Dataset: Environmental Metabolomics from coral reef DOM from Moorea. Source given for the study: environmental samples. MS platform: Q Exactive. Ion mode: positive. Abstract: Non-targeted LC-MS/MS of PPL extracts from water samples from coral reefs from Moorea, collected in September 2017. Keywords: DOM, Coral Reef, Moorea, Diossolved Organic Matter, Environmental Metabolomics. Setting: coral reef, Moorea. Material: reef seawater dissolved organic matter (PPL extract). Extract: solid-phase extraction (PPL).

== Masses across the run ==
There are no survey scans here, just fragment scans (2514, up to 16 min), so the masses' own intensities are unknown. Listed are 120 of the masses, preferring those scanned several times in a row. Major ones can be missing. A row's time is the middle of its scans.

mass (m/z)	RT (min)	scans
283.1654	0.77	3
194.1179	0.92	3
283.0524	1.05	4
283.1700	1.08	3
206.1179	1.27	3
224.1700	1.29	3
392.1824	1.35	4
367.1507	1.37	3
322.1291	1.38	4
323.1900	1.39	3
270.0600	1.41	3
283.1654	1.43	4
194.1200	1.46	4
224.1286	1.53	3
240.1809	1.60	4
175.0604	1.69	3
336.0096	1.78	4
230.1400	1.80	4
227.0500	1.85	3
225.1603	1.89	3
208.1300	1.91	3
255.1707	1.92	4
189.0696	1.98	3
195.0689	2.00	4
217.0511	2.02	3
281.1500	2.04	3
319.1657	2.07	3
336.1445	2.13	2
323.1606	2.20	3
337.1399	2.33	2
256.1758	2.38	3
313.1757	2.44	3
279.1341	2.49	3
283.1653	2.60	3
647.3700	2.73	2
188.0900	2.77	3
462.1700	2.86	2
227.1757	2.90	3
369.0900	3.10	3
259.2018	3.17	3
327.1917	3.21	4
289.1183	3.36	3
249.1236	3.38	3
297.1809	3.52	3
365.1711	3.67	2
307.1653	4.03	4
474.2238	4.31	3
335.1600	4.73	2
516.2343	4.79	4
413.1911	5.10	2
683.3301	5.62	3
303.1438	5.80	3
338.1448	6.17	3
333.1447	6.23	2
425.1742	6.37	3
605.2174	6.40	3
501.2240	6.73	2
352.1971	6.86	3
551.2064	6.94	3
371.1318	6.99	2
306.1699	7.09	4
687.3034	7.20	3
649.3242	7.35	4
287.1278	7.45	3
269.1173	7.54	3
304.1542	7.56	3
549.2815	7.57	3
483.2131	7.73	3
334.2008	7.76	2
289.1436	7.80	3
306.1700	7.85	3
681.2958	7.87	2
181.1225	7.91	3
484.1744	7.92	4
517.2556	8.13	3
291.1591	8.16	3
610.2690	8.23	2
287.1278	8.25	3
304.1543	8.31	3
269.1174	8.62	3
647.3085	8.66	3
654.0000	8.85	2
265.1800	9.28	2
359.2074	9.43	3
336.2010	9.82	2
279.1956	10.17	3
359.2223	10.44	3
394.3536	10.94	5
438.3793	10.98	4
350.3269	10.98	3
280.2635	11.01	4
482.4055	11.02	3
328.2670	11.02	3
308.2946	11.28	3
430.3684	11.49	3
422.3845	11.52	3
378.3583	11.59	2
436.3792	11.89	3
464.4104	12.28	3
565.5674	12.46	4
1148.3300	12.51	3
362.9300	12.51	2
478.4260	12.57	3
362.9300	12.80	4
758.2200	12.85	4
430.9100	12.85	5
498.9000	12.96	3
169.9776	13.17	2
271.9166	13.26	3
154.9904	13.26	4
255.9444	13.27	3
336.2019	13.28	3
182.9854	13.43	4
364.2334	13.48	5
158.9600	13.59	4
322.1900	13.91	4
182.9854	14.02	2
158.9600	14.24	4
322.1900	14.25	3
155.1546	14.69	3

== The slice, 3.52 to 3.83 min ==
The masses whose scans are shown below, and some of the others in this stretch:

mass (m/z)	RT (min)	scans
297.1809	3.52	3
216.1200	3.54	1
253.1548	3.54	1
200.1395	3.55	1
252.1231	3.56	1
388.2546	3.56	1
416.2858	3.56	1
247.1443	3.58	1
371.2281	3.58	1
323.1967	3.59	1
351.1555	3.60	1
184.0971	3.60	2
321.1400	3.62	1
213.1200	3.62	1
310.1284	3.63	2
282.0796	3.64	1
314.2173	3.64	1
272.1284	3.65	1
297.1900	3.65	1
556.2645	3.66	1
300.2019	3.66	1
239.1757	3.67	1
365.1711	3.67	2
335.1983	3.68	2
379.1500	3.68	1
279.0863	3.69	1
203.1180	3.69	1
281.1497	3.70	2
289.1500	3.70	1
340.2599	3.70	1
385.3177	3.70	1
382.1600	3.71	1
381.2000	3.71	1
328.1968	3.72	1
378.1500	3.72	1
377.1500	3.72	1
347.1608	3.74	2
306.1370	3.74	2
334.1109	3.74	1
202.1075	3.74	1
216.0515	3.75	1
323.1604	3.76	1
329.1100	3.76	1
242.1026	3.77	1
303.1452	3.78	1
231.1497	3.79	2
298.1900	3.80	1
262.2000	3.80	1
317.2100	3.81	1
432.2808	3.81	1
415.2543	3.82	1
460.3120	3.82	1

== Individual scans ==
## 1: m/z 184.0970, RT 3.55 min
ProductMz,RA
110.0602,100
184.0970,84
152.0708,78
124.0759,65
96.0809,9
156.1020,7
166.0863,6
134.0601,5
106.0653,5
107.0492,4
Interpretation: Ion formula C9H14NO3+; adduct and structure open. Estimated probability 1.00.
Peak formulas, by exact mass: 184.0970 precursor | 166.0863 C9H12NO2+ (H2O lost) | 156.1020 C8H14NO2+ (CO lost) | 152.0708 C8H10NO2+ (CH4O lost) | 134.0601 C8H8NO+ | 124.0759 C7H10NO+ (C2H4O2 lost) | 110.0602 C6H8NO+ (C3H6O2 lost) | 107.0492 C7H7O+ (C2H7NO2 lost) | 106.0653 C7H8N+ (C2H6O3 lost) | 96.0809 C6H10N+ (C3H4O3 lost)

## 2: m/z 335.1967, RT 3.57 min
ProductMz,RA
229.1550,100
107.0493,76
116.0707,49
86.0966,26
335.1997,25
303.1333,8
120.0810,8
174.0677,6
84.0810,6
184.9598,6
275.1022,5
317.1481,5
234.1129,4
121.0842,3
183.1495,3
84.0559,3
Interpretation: Ion C18H27N2O4+, likely [M+H]+ of C18H26N2O4; structure open. Estimated probability 0.91. Likely class: Carboxylic acids and derivatives.
Peak formulas, by exact mass: 335.1997 precursor | 229.1550 C11H21N2O3+ (C7H6O lost) | 120.0810 C8H10N+ | 116.0707 C5H10NO2+ | 107.0493 C7H7O+ | 86.0966 C5H12N+ | 84.0810 C5H10N+

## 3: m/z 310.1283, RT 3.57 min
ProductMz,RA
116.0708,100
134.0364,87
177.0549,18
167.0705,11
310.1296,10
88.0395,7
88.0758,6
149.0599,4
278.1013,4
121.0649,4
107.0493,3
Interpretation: Ion C15H20NO6+, likely [M+H]+ of C15H19NO6; structure open. Estimated probability 0.92.
Peak formulas, by exact mass: 310.1296 precursor | 177.0549 C10H9O3+ (C5H11NO3 lost) | 167.0705 C9H11O3+ (C6H9NO3 lost) | 149.0599 C9H9O2+ (C6H11NO4 lost) | 134.0364 C8H6O2+• | 116.0708 C5H10NO2+ (C10H10O4 lost) | 88.0758 C4H10NO+ | 88.0395 C3H6NO2+

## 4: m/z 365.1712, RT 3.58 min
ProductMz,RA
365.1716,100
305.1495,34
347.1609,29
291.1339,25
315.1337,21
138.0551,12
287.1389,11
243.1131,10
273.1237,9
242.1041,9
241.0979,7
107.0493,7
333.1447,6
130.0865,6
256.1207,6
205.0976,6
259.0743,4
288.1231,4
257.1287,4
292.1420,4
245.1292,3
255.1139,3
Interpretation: Best ion formula, uncertain: C18H25N2O6+. Estimated probability 0.84.
Peak formulas, by exact mass: 365.1716 precursor | 347.1609 C18H23N2O5+ (H2O lost) | 333.1447 C17H21N2O5+ (CH4O lost) | 315.1337 C17H19N2O4+ | 305.1495 C16H21N2O4+ (C2H4O2 lost) | 292.1420 C15H20N2O4+• | 291.1339 C15H19N2O4+ (C3H6O2 lost) | 288.1231 C16H18NO4+ (C2H7NO2 lost) | 287.1389 C16H19N2O3+ (C2H6O3 lost) | 273.1237 C15H17N2O3+ (C3H8O3 lost) | 257.1287 C15H17N2O2+ (C3H8O4 lost) | 256.1207 C15H16N2O2+• | 255.1139 C15H15N2O2+ | 245.1292 C14H17N2O2+ (C4H8O4 lost) | 243.1131 C14H15N2O2+ (C4H10O4 lost) | 205.0976 C11H13N2O2+ (C7H12O4 lost) | 138.0551 C7H8NO2+ | 130.0865 C6H12NO2+ | 107.0493 C7H7O+

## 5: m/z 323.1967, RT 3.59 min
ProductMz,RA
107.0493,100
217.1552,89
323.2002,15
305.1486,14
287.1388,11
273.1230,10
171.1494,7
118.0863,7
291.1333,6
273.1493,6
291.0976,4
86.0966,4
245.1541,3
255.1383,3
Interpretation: Ion C17H27N2O4+, likely [M+H]+ of C17H26N2O4; structure open. Estimated probability 0.81.
Structure candidates for C17H26N2O4 [M+H]+, most likely first: CCN(CC)C1C2OCC(O2)C(NCc2ccccc2O)C1O, p=0.20 | none of these, p=0.80
Peak formulas, by exact mass: 323.2002 precursor | 217.1552 C10H21N2O3+ (C7H6O lost) | 171.1494 C9H19N2O+ (C8H8O3 lost) | 118.0863 C5H12NO2+ | 107.0493 C7H7O+

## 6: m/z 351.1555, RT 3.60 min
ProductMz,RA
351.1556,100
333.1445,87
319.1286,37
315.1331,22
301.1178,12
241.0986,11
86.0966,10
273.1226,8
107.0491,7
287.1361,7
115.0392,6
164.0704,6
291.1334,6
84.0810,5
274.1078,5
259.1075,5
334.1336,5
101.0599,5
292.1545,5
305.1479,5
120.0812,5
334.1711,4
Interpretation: Ion formula C17H23N2O6+; adduct and structure open. Estimated probability 0.96.
Peak formulas, by exact mass: 351.1556 precursor | 333.1445 C17H21N2O5+ (H2O lost) | 319.1286 C16H19N2O5+ (CH4O lost) | 315.1331 C17H19N2O4+ (2 H2O lost) | 301.1178 C16H17N2O4+ | 292.1545 C16H22NO4+ (CHNO2 lost) | 291.1334 C15H19N2O4+ (C2H4O2 lost) | 274.1078 C15H16NO4+ (C2H7NO2 lost) | 273.1226 C15H17N2O3+ (C2H6O3 lost) | 259.1075 C14H15N2O3+ (C3H8O3 lost) | 164.0704 C9H10NO2+ (C8H13NO4 lost) | 120.0812 C8H10N+ | 115.0392 C5H7O3+ | 107.0491 C7H7O+ | 101.0599 C5H9O2+ | 86.0966 C5H12N+ | 84.0810 C5H10N+

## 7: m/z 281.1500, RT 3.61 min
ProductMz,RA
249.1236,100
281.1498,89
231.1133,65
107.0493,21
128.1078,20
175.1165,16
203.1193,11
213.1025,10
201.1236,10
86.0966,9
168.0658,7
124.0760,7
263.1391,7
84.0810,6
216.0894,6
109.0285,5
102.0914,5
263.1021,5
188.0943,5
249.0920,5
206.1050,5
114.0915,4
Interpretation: Ion C14H21N2O4+, likely [M+H]+ of C14H20N2O4; structure open. Estimated probability 0.80.
Peak formulas, by exact mass: 281.1498 precursor | 263.1391 C14H19N2O3+ (H2O lost) | 249.1236 C13H17N2O3+ (CH4O lost) | 231.1133 C13H15N2O2+ | 213.1025 C13H13N2O+ | 201.1236 C9H17N2O3+ (C5H4O lost) | 168.0658 C8H10NO3+ (C6H11NO lost) | 128.1078 C7H14NO+ (C7H7NO3 lost) | 124.0760 C7H10NO+ (C7H11NO3 lost) | 114.0915 C6H12NO+ (C8H9NO3 lost) | 109.0285 C6H5O2+ (C8H16N2O2 lost) | 107.0493 C7H7O+ (C7H14N2O3 lost) | 102.0914 C5H12NO+ (C9H9NO3 lost) | 86.0966 C5H12N+ (C9H9NO4 lost) | 84.0810 C5H10N+ (C9H11NO4 lost)

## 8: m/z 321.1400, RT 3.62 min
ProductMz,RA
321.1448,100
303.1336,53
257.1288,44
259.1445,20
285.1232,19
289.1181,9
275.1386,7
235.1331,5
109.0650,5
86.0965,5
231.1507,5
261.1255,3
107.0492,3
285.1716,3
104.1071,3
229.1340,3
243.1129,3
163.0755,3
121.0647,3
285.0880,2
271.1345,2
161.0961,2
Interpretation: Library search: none. No confident formula. Small ions: 109.0650 C7H9O+, 107.0492 C7H7O+, 104.1071 C5H14NO+, 86.0965 C5H12N+.

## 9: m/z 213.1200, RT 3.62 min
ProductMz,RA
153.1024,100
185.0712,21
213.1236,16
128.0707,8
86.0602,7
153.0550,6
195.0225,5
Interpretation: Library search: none. No confident formula. Small ions: 86.0602 C4H8NO+.

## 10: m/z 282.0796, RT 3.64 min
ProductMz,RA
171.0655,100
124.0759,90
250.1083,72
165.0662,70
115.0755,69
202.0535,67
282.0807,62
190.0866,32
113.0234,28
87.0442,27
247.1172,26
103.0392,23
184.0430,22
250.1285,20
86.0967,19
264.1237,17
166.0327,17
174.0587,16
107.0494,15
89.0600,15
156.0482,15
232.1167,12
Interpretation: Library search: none. Candidate ion formulas, none certain: C13H16NO4S+, score 0.56. If right, neutral C13H15NO4S, [M+H]+. If C13H16NO4S+: assigned product ions: 250.1083 C13H16NO4+, 202.0535 C8H12NO3S+, 190.0866 C11H12NO2+, 184.0430 C8H10NO2S+, 174.0587 C7H12NO2S+, 171.0655 C8H11O4+, 166.0327 C8H8NOS+, 156.0482 C7H10NOS+, 124.0759 C7H10NO+, 115.0755 C6H11O2+, 113.0234 C5H5O3+, 107.0494 C7H7O+, 103.0392 C4H7O3+, 89.0600 C4H9O2+, 87.0442 C4H7O2+, 86.0967 C5H12N+.

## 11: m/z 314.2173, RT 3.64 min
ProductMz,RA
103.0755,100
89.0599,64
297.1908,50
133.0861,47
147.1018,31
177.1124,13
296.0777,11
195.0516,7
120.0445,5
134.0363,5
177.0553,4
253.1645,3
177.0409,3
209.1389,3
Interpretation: [M+NH4]+ of C13H28O7, probably hexaethylene glycol monomethyl ether, COCCOCCOCCOCCOCCOCCO. Estimated probability 0.79. Likely class: Organooxygen compounds.
Structure candidates for C13H28O7 [M+NH4]+, most likely first: hexaethylene glycol monomethyl ether, COCCOCCOCCOCCOCCOCCO, p=0.79 | none of these, p=0.21
Peak formulas, by exact mass: 297.1908 C13H29O7+ (NH3 lost) | 147.1018 C7H15O3+ | 133.0861 C6H13O3+ | 103.0755 C5H11O2+ | 89.0599 C4H9O2+

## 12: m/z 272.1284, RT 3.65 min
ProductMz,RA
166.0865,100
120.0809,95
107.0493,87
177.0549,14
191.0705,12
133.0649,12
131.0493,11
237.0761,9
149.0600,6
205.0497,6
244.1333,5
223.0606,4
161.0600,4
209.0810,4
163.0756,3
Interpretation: Level 3: C16H17NO3 | [M+H]+ | O=C(O)C(Cc1ccccc1)NCc1ccccc1O or isomer.
Peak formulas, by exact mass: 166.0865 C9H12NO2+ (C7H6O lost) | 149.0600 C9H9O2+ (C7H9NO lost) | 131.0493 C9H7O+ (C7H11NO2 lost) | 120.0809 C8H10N+ (C8H8O3 lost) | 107.0493 C7H7O+ (C9H11NO2 lost)

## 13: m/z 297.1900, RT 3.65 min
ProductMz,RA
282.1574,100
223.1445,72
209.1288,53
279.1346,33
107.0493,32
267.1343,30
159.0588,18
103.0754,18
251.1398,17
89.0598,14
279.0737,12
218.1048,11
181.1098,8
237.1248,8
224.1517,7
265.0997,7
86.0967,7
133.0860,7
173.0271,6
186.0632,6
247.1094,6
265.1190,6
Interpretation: Elutes with scan 11, and together they fit one molecule, C13H28O7, as [M+NH4]+ there and [M+H]+ here. From this scan alone: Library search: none. No confident formula. Small ions: 133.0860 C6H13O3+, 107.0493 C7H7O+, 103.0754 C5H11O2+, 89.0598 C4H9O2+, 86.0967 C5H12N+.

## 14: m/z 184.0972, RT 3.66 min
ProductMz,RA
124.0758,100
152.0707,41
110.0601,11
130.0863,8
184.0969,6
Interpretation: Ion C9H14NO3+, likely [M+H]+ of C9H13NO3; structure open. Estimated probability 0.79.
Peak formulas, by exact mass: 184.0969 precursor | 152.0707 C8H10NO2+ (CH4O lost) | 130.0863 C6H12NO2+ (C3H2O lost) | 124.0758 C7H10NO+ (C2H4O2 lost) | 110.0601 C6H8NO+ (C3H6O2 lost)

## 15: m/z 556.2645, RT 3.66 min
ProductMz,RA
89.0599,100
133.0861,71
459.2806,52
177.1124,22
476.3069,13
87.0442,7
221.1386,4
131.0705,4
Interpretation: Tentatively O=S(=O)(O)OCCOCCOCCOCCOCCOCCOCCOCCOCCOCCO (C20H42O14S, [M+NH4]+). Estimated probability 0.65. Likely class: Organic sulfuric acids and derivatives.
Structure candidates for C20H42O14S [M+NH4]+, most likely first: O=S(=O)(O)OCCOCCOCCOCCOCCOCCOCCOCCOCCOCCO, p=0.65 | none of these, p=0.35
Peak formulas, by exact mass: 459.2806 C20H43O11+ (H3NO3S lost) | 177.1124 C8H17O4+ | 133.0861 C6H13O3+ | 89.0599 C4H9O2+ | 87.0442 C4H7O2+

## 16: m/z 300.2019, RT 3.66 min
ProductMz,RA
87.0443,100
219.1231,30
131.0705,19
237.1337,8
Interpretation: Tentatively Hexaethylene glycol, OCCOCCOCCOCCOCCOCCO (C12H26O7, [M+NH4]+). Estimated probability 0.61.
Structure candidates for C12H26O7 [M+NH4]+, most likely first: Hexaethylene glycol, OCCOCCOCCOCCOCCOCCO, p=0.61 | none of these, p=0.39
Peak formulas, by exact mass: 237.1337 C10H21O6+ | 219.1231 C10H19O5+ | 131.0705 C6H11O3+ | 87.0443 C4H7O2+

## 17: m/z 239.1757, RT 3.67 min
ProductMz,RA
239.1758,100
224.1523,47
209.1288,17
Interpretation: Best ion formula, uncertain: C13H23N2O2+. Estimated probability 0.63.
Peak formulas, by exact mass: 239.1758 precursor | 224.1523 C12H20N2O2+• | 209.1288 C11H17N2O2+ (C2H6 lost)

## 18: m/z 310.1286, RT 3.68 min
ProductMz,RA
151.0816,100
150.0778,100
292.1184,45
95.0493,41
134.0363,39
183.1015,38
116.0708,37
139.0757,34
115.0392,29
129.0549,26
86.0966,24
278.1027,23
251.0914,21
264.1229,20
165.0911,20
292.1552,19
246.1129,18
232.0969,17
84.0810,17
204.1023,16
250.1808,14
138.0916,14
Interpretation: Best ion formula, uncertain: C15H20NO6+. Estimated probability 0.81.
Peak formulas, by exact mass: 292.1184 C15H18NO5+ (H2O lost) | 278.1027 C14H16NO5+ (CH4O lost) | 264.1229 C14H18NO4+ (CH2O2 lost) | 251.0914 C13H15O5+ (C2H5NO lost) | 246.1129 C14H16NO3+ (CH2O2 + H2O lost) | 232.0969 C13H14NO3+ (C2H6O3 lost) | 204.1023 C12H14NO2+ (C3H6O4 lost) | 183.1015 C10H15O3+ (C5H5NO3 lost) | 165.0911 C10H13O2+ (C5H7NO4 lost) | 139.0757 C8H11O2+ (C7H9NO4 lost) | 138.0916 C8H12NO+ (C7H8O5 lost) | 134.0363 C8H6O2+• | 129.0549 C6H9O3+ (C9H11NO3 lost) | 116.0708 C5H10NO2+ (C10H10O4 lost) | 115.0392 C5H7O3+ (C10H13NO3 lost) | 95.0493 C6H7O+ | 86.0966 C5H12N+ | 84.0810 C5H10N+

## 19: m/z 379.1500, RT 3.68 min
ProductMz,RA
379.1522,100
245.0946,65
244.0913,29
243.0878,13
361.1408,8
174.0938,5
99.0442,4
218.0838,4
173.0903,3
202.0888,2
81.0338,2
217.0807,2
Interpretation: Best ion formula, uncertain: C18H23N2O7+. This scan alone may not settle the call.

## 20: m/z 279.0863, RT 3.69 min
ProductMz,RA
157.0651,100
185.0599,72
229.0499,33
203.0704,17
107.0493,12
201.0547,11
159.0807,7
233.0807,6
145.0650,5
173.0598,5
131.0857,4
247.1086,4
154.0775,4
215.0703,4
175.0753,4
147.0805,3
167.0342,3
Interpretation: Ion C14H15O6+, likely [M+H]+ of C14H14O6; structure open. Estimated probability 0.86.
Peak formulas, by exact mass: 233.0807 C13H13O4+ (CH2O2 lost) | 229.0499 C13H9O4+ | 203.0704 C12H11O3+ (C2H4O3 lost) | 201.0547 C12H9O3+ (C2H6O3 lost) | 185.0599 C12H9O2+ (C2H6O4 lost) | 173.0598 C11H9O2+ (C3H6O4 lost) | 159.0807 C11H11O+ (C3H4O5 lost) | 157.0651 C11H9O+ (C3H6O5 lost) | 145.0650 C10H9O+ (C4H6O5 lost) | 131.0857 C10H11+ (C4H4O6 lost) | 107.0493 C7H7O+ (C7H8O5 lost)

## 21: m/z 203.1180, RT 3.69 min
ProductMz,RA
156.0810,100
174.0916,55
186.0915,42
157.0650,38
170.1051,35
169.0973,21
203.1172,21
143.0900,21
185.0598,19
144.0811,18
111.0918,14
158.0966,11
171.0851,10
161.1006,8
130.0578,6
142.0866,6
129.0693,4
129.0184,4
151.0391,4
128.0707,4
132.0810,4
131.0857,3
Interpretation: Ion C12H15N2O+, likely [M+H]+ of C12H14N2O; structure open. Estimated probability 0.89.
Structure candidates for C12H14N2O [M+H]+, most likely first: 2,3,4,9-tetrahydro-1H-pyrido[3,4-b]indol-1-ylmethanol, OCC1NCCc2c1[nH]c1ccccc21, p=0.10 | none of these, p=0.90
Peak formulas, by exact mass: 203.1172 precursor | 186.0915 C12H12NO+ (NH3 lost) | 174.0916 C11H12NO+ (CH3N lost) | 158.0966 C11H12N+ (CH3NO lost) | 157.0650 C11H9O+ (CH6N2 lost) | 156.0810 C11H10N+ (CH5NO lost) | 144.0811 C10H10N+ (C2H5NO lost) | 132.0810 C9H10N+ (C3H5NO lost) | 129.0693 C10H9+ (C2H6N2O lost) | 111.0918 C6H11N2+ (C6H4O lost)

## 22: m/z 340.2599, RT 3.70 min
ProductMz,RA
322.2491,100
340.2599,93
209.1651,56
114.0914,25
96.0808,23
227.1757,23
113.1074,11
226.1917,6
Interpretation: Ion formula C18H34N3O3+; adduct and structure open. Estimated probability 0.99. Likely class: Lactams.
Peak formulas, by exact mass: 340.2599 precursor | 322.2491 C18H32N3O2+ (H2O lost) | 227.1757 C12H23N2O2+ (C6H11NO lost) | 226.1917 C12H24N3O+ (C6H10O2 lost) | 209.1651 C12H21N2O+ (C6H13NO2 lost) | 114.0914 C6H12NO+ | 113.1074 C6H13N2+ | 96.0808 C6H10N+

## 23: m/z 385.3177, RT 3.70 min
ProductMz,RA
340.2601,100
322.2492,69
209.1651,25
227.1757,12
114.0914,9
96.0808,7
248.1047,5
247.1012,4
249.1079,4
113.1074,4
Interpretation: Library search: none. Candidate ion formulas, none certain: C20H41N4O3+, score 0.72. If right, neutral C20H40N4O3, [M+H]+. If C20H41N4O3+: assigned ions: 340.2601 C18H34N3O3+, 322.2492 C18H32N3O2+, 227.1757 C12H23N2O2+, 209.1651 C12H21N2O+, 114.0914 C6H12NO+, 96.0808 C6H10N+. Neutral losses: C2H7N to 340.2601.

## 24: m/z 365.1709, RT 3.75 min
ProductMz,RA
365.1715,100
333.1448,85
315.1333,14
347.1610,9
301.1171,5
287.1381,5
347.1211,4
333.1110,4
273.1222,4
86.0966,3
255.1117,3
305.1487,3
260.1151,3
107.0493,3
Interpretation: Ion formula C18H25N2O6+; adduct and structure open. Estimated probability 0.91.
Peak formulas, by exact mass: 365.1715 precursor | 347.1610 C18H23N2O5+ (H2O lost) | 333.1448 C17H21N2O5+ (CH4O lost) | 315.1333 C17H19N2O4+

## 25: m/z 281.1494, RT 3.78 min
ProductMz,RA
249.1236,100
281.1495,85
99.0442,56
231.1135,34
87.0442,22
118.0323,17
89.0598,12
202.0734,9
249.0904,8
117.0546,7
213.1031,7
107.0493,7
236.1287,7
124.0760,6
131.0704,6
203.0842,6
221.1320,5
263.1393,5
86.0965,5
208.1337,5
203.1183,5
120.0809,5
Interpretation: Best ion formula, uncertain: C14H21N2O4+. Estimated probability 0.72.
Peak formulas, by exact mass: 281.1495 precursor | 263.1393 C14H19N2O3+ (H2O lost) | 249.1236 C13H17N2O3+ (CH4O lost) | 236.1287 C13H18NO3+ (CH3NO lost) | 231.1135 C13H15N2O2+ | 213.1031 C13H13N2O+ | 208.1337 C12H18NO2+ (C2H3NO2 lost) | 203.1183 C12H15N2O+ (C2H6O3 lost) | 131.0704 C6H11O3+ (C8H10N2O lost) | 124.0760 C7H10NO+ (C7H11NO3 lost) | 120.0809 C8H10N+ (C6H11NO4 lost) | 117.0546 C5H9O3+ (C9H12N2O lost) | 107.0493 C7H7O+ (C7H14N2O3 lost) | 99.0442 C5H7O2+ (C9H14N2O2 lost) | 87.0442 C4H7O2+ (C10H14N2O2 lost) | 86.0965 C5H12N+ (C9H9NO4 lost)

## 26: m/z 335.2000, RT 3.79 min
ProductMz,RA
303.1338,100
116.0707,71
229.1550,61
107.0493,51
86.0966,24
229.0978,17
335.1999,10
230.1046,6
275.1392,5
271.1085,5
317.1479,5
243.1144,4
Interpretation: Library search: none. No confident formula. Small ions: 116.0707 C5H10NO2+, 107.0493 C7H7O+, 86.0966 C5H12N+.

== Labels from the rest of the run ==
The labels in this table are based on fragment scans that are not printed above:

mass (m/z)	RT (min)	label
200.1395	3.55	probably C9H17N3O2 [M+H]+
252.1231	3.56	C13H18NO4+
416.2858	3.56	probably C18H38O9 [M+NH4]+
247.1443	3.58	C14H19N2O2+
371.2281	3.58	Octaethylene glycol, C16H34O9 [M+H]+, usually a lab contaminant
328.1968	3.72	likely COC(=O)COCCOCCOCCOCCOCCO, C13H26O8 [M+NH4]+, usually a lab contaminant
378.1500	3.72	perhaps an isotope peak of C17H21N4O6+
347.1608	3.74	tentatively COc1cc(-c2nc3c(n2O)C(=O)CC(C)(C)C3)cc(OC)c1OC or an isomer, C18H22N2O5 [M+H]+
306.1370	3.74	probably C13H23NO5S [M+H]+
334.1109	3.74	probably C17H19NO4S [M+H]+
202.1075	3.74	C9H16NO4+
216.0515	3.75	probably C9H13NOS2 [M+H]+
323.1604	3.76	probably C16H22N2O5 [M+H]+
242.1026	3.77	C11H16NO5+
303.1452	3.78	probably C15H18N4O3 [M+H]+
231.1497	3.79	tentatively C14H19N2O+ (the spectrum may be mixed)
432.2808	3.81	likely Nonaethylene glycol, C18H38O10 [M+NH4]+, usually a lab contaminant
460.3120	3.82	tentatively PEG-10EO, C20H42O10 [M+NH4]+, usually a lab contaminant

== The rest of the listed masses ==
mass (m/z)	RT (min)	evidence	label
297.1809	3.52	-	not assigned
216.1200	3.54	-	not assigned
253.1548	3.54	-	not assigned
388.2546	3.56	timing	probably [M+NH4]+ of the molecule that gives 371.2281 (Octaethylene glycol), usually a lab contaminant
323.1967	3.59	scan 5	probably C17H26N2O4 [M+H]+
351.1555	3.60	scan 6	C17H23N2O6+
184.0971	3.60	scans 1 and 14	probably C9H13NO3 [M+H]+
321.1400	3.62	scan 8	not assigned
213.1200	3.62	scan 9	not assigned
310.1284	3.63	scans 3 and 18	probably C15H19NO6 [M+H]+
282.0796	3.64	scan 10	not assigned
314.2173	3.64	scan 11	likely hexaethylene glycol monomethyl ether, C13H28O7 [M+NH4]+, usually a lab contaminant
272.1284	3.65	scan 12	tentatively O=C(O)C(Cc1ccccc1)NCc1ccccc1O or an isomer, C16H17NO3 [M+H]+
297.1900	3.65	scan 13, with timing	probably [M+H]+ of the molecule that gives 314.2173 (likely hexaethylene glycol monomethyl ether), usually a lab contaminant
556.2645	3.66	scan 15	tentatively O=S(=O)(O)OCCOCCOCCOCCOCCOCCOCCOCCOCCOCCO, C20H42O14S [M+NH4]+, usually a lab contaminant
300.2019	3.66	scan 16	tentatively Hexaethylene glycol, C12H26O7 [M+NH4]+, usually a lab contaminant
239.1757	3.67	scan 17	tentatively C13H23N2O2+
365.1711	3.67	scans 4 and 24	tentatively C18H25N2O6+
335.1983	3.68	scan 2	probably C18H26N2O4 [M+H]+
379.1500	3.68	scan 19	tentatively C18H23N2O7+
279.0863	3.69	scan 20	probably C14H14O6 [M+H]+
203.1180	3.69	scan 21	probably C12H14N2O [M+H]+
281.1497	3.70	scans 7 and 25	probably C14H20N2O4 [M+H]+
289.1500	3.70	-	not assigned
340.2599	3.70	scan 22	C18H34N3O3+
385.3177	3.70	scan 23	not assigned
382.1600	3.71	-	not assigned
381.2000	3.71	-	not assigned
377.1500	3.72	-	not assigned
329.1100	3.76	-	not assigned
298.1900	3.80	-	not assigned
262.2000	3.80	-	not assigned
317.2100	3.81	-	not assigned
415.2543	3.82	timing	probably [M+H]+ of the molecule that gives 432.2808 (likely Nonaethylene glycol), usually a lab contaminant

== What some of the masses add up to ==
- At 3.58 min, 2 masses probably come from one molecule, Octaethylene glycol (C16H34O9), usually a lab contaminant: 371.2281 [M+H]+ and 388.2546 [M+NH4]+.
- At 3.64 min, 2 masses probably come from one molecule, likely hexaethylene glycol monomethyl ether (C13H28O7), usually a lab contaminant: 314.2173 [M+NH4]+ and 297.1900 [M+H]+.
- At 3.81 min, 2 masses probably come from one molecule, likely Nonaethylene glycol (C18H38O10), usually a lab contaminant: 432.2808 [M+NH4]+ and 415.2543 [M+H]+.